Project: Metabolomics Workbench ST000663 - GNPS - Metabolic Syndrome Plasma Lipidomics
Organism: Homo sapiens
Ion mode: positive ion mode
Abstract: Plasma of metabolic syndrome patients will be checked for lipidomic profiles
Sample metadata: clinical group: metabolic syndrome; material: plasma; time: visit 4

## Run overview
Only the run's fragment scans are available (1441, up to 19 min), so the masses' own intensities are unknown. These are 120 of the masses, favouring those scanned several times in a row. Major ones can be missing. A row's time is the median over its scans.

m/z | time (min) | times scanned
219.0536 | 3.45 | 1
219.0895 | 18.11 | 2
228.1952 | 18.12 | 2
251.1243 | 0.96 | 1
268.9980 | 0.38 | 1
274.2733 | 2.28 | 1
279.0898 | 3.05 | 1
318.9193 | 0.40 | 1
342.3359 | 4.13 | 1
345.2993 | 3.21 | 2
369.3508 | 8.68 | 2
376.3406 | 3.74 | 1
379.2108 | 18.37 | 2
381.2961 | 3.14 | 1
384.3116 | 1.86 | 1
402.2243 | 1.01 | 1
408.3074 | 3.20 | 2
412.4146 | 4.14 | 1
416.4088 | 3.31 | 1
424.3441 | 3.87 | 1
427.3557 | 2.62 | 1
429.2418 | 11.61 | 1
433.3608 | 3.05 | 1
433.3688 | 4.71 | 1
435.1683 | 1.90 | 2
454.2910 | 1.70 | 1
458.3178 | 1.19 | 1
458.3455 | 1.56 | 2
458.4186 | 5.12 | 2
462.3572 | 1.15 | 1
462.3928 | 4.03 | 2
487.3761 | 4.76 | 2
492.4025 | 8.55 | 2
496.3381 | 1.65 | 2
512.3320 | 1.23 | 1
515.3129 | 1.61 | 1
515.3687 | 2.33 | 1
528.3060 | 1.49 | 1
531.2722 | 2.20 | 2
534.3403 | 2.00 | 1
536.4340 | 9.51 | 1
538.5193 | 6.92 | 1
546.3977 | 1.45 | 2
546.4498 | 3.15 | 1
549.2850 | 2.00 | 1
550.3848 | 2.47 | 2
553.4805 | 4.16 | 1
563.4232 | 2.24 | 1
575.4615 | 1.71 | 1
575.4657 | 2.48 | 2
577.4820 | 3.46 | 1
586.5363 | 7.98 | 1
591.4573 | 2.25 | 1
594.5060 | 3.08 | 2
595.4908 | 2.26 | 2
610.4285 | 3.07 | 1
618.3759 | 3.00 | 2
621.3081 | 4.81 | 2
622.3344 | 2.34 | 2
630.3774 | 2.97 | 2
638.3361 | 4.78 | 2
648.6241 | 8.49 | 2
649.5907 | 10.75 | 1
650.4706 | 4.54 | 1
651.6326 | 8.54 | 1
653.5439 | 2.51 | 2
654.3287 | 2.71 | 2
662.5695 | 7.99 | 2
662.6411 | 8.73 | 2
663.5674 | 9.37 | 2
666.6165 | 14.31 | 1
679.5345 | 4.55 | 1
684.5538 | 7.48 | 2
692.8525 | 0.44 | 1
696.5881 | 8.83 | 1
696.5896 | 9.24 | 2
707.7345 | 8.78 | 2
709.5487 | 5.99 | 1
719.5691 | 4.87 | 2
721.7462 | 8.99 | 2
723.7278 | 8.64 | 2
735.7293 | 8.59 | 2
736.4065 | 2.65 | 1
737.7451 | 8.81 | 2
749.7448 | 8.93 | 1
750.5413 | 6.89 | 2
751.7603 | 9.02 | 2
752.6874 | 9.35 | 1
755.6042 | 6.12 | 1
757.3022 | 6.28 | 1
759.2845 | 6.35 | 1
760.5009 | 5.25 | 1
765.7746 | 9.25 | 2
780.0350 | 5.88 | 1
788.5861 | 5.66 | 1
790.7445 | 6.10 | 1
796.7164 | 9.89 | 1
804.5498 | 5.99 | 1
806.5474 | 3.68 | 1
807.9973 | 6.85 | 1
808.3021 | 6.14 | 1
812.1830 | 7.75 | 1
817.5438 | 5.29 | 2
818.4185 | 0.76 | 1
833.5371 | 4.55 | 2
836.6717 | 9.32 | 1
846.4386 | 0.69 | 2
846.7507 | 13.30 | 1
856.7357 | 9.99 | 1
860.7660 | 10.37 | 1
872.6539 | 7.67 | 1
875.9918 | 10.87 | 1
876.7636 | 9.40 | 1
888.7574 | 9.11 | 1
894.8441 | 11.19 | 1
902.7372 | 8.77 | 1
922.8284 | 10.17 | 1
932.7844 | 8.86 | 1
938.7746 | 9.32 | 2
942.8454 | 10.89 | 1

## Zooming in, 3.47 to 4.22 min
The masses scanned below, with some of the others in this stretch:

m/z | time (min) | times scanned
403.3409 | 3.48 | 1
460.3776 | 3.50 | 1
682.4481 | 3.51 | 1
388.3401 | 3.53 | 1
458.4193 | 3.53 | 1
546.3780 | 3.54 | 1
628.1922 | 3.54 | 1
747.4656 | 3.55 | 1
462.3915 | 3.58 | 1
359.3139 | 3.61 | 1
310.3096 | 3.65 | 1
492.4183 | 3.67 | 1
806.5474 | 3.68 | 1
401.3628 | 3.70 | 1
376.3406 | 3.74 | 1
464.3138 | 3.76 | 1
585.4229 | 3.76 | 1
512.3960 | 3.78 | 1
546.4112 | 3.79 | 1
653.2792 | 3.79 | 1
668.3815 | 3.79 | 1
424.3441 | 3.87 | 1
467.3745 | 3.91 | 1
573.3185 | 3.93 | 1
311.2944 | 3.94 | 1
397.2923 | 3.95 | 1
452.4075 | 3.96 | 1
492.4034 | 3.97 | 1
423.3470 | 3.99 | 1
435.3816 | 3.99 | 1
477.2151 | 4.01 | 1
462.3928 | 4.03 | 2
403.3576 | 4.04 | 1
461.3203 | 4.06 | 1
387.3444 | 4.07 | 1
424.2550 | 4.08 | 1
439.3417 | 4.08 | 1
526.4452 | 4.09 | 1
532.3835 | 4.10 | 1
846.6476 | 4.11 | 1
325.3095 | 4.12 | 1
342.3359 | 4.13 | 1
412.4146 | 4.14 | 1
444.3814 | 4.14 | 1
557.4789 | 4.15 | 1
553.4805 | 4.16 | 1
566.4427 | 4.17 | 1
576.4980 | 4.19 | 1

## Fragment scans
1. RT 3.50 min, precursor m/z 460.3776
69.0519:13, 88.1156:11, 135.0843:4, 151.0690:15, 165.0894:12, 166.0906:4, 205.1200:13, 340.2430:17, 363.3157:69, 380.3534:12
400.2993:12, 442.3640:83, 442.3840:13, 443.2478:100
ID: Best ion formula, uncertain: C29H50NO3+. A better scan would help confirm this.

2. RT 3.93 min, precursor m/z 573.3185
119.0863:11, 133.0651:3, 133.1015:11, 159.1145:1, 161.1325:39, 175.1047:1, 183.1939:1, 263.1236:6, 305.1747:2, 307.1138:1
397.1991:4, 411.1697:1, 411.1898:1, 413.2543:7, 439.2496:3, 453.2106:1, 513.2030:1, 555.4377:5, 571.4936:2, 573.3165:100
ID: Fragments with one fitting formula: 161.1325 C12H17+, 133.1015 C10H13+, 119.0863 C9H11+.

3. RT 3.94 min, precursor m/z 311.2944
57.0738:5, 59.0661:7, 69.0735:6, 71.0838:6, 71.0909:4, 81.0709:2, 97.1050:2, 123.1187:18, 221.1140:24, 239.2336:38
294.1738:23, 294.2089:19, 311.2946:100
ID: Best ion formula, uncertain: C20H39O2+. A better scan would help confirm this.

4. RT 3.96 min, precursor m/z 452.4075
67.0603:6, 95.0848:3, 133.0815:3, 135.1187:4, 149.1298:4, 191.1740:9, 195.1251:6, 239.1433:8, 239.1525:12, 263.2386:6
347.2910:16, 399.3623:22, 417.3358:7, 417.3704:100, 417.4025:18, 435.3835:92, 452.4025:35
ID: Ion C28H54NO3+, likely [M+NH4]+ of C28H50O3; structure open.
Peaks:
263.2386: C18H31O+
399.3623: C28H47O+ (2 H2O + NH3 lost)
417.3704: C28H49O2+ (H2O + NH3 lost)
435.3835: C28H51O3+ (NH3 lost)
Candidates for C28H50O3 [M+NH4]+, with the chance of each:
15-(5-nonylfuran-2-yl)pentadecanoic acid, CCCCCCCCCc1ccc(CCCCCCCCCCCCCCC(=O)O)o1 40%
something else 60%

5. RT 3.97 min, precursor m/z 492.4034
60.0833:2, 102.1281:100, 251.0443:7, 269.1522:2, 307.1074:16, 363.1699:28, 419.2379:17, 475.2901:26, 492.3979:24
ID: Tentative formulas, best first: C30H54NO4+ 0.11. Fragments with one fitting formula: 102.1281 C6H16N+.

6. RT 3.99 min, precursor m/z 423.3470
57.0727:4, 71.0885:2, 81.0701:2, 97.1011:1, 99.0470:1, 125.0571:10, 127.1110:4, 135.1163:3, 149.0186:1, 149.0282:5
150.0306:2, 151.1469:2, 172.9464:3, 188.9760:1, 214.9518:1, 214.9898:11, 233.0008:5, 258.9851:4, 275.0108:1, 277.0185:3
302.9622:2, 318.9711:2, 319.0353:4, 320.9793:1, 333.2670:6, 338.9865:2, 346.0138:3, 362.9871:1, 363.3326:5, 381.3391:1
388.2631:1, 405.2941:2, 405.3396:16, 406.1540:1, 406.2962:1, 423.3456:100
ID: Precursor loses H2O to 405.3396. Fragments with one fitting formula: 135.1163 C10H15+, 97.1011 C7H13+, 81.0701 C6H9+.

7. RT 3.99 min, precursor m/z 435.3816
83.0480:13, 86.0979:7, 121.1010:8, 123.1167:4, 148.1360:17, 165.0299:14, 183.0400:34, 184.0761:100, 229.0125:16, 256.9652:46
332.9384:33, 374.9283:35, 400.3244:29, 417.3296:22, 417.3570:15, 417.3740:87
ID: Appears at about the same time as scan 4, and the two masses fit one molecule, C28H50O3, as [M+NH4]+ there and [M+H]+ here. Without that clue: Precursor loses H2O to 417.3740. Fragments with one fitting formula: 121.1010 C9H13+.

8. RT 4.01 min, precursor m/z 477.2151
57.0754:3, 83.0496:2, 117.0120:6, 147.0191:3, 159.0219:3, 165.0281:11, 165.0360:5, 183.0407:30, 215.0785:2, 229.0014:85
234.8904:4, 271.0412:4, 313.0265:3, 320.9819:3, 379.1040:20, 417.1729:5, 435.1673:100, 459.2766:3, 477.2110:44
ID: Best ion formula, uncertain: C22H39O7P2+.
Peaks:
229.0014: C5H11O6P2+
379.1040: C15H25O7P2+ (C7H14 lost)
435.1673: C19H33O7P2+ (C3H6 lost)
477.2110: precursor

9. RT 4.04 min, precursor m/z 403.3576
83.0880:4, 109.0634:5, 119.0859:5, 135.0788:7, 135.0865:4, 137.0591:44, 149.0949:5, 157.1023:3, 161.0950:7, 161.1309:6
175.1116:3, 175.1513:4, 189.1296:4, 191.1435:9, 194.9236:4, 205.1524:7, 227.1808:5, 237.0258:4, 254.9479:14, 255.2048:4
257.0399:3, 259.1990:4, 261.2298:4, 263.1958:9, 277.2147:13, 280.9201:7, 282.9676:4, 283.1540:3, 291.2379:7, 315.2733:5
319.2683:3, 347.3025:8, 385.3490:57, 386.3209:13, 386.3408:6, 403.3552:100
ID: Best ion formula, uncertain: C27H47O2+. A better scan would help confirm this.

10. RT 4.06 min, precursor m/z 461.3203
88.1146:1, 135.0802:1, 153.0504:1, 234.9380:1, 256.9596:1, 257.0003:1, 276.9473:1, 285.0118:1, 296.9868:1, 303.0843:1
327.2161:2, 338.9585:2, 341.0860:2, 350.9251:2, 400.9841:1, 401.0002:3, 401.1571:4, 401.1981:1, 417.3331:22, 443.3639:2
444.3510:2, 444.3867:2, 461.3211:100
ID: Ion C26H46NaO5+, likely [M+Na]+ of C26H46O5; structure open. Another ion of the same compound would help confirm this.
Peaks:
135.0802: C9H11O+
417.3331: C25H46NaO3+ (CO2 lost)
461.3211: precursor

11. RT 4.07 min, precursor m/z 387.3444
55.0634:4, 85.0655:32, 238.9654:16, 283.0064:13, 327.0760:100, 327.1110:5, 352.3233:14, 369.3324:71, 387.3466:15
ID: Ion formula C23H47O4+; adduct and structure open. A better scan would help confirm this.

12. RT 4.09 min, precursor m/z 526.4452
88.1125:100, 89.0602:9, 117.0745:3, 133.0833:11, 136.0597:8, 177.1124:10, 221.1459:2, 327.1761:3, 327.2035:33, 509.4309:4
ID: Tentative formulas, best first: C31H60NO5+ 0.71. Fragments with one fitting formula: 89.0602 C4H9O2+, 88.1125 C5H14N+.

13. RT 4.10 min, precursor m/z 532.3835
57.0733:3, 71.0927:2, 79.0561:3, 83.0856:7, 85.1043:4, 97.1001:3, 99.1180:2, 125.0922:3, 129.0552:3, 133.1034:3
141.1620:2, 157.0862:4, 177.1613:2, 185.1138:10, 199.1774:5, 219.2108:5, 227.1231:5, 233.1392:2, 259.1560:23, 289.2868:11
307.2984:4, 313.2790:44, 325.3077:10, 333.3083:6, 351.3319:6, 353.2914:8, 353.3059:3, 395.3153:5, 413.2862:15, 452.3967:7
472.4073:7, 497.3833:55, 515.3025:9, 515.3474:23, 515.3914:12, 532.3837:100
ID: Fragments with one fitting formula: 129.0552 C6H9O3+, 97.1001 C7H13+, 83.0856 C6H11+.

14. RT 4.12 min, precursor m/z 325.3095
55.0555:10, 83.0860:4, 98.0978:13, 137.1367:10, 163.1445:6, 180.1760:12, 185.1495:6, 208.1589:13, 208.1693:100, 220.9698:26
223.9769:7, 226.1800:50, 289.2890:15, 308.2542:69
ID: Best ion formula, uncertain: C21H41O2+. Another ion of the same compound would help confirm this.

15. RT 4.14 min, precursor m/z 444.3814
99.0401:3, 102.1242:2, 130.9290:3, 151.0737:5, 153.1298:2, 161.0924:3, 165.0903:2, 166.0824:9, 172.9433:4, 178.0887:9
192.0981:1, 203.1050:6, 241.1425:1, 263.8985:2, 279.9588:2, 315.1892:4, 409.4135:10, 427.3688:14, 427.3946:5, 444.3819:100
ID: Best ion formula, uncertain: C29H50NO2+. A better scan would help confirm this.

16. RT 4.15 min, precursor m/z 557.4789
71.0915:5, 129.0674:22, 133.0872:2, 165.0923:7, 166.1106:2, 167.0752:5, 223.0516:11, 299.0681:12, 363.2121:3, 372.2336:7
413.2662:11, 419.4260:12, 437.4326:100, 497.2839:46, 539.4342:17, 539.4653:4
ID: Best ion formula, uncertain: C33H65O6+. A better scan would help confirm this.

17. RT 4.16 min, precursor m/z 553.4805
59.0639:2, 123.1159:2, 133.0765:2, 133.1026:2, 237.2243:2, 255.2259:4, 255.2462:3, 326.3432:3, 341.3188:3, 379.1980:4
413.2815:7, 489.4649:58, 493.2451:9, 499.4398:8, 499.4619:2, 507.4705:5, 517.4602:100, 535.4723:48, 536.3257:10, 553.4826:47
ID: Best ion formula, uncertain: C34H65O5+. A better scan would help confirm this.
Peaks:
489.4649: C33H61O2+ (CH2O2 + H2O lost)
517.4602: C34H61O3+ (2 H2O lost)
535.4723: C34H63O4+ (H2O lost)
553.4826: precursor

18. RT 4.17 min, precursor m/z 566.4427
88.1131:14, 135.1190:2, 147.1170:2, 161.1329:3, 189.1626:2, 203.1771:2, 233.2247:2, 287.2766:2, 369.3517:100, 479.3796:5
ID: Tentatively cholesteryl galactoside, CC(C)CCCC(C)C1CCC2C3CC=C4CC(OC5OC(CO)C(O)C(O)C5O)CCC4(C)C3CCC12C or a related isomer (C33H56O6, [M+NH4]+). Likely class: Steroids and steroid derivatives.
Peaks:
369.3517: C27H45+

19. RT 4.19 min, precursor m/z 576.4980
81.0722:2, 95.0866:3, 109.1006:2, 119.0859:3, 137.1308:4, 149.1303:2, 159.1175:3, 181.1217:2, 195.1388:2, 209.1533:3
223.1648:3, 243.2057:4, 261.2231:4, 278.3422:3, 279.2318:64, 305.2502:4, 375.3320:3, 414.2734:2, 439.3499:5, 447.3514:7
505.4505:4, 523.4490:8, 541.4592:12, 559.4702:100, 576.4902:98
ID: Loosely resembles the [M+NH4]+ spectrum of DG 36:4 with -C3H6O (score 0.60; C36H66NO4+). Tentative formulas, best first: C36H66NO4+ 0.81. The first would be C36H62O4 as [M+NH4]+. Under C36H66NO4+: peaks explained: 559.4702 C36H63O4+, 541.4592 C36H61O3+, 523.4490 C36H59O2+, 279.2318 C18H31O2+.

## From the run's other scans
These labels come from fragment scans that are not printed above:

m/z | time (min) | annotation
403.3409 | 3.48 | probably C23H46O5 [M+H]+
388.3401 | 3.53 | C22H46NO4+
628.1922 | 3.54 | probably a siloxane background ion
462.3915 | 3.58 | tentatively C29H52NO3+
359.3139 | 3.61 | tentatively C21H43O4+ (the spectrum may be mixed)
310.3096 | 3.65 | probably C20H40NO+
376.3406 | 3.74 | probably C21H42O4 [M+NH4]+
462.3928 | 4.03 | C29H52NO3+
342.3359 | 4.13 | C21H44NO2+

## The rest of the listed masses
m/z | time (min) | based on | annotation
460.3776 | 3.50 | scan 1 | tentatively C29H50NO3+
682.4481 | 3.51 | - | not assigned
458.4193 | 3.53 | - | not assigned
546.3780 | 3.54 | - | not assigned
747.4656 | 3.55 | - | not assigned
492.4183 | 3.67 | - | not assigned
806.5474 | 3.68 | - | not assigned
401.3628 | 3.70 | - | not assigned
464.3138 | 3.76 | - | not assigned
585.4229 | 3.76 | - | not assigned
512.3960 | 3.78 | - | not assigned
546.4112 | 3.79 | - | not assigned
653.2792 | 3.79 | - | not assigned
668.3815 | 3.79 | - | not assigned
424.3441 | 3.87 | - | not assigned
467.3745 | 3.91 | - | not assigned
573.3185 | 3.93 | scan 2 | not assigned
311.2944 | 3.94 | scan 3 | tentatively C20H39O2+
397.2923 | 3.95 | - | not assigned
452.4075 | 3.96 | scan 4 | probably C28H50O3 [M+NH4]+
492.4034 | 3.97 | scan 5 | not assigned
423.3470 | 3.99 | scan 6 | not assigned
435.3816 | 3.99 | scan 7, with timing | probably [M+H]+ of the molecule that gives 452.4075 (C28H50O3)
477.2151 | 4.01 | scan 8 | tentatively C22H39O7P2+
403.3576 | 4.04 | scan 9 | tentatively C27H47O2+
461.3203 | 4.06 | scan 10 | probably C26H46O5 [M+Na]+
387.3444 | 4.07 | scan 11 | probably C23H47O4+
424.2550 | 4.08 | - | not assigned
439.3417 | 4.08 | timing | probably [M+H]+ of the molecule that gives 461.3203 (C26H46O5)
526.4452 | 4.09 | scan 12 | not assigned
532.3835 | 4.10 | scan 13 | not assigned
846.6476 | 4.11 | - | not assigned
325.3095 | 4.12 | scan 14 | tentatively C21H41O2+
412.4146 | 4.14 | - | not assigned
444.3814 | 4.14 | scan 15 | tentatively C29H50NO2+
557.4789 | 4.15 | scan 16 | tentatively C33H65O6+
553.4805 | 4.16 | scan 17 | tentatively C34H65O5+
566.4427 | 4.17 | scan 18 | tentatively cholesteryl galactoside or an isomer, C33H56O6 [M+NH4]+
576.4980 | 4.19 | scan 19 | not assigned

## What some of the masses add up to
- At 3.96 min, 2 masses probably come from one molecule, C28H50O3: 452.4075 [M+NH4]+ and 435.3816 [M+H]+.
- At 4.06 min, 2 masses probably come from one molecule, C26H46O5: 461.3203 [M+Na]+ and 439.3417 [M+H]+.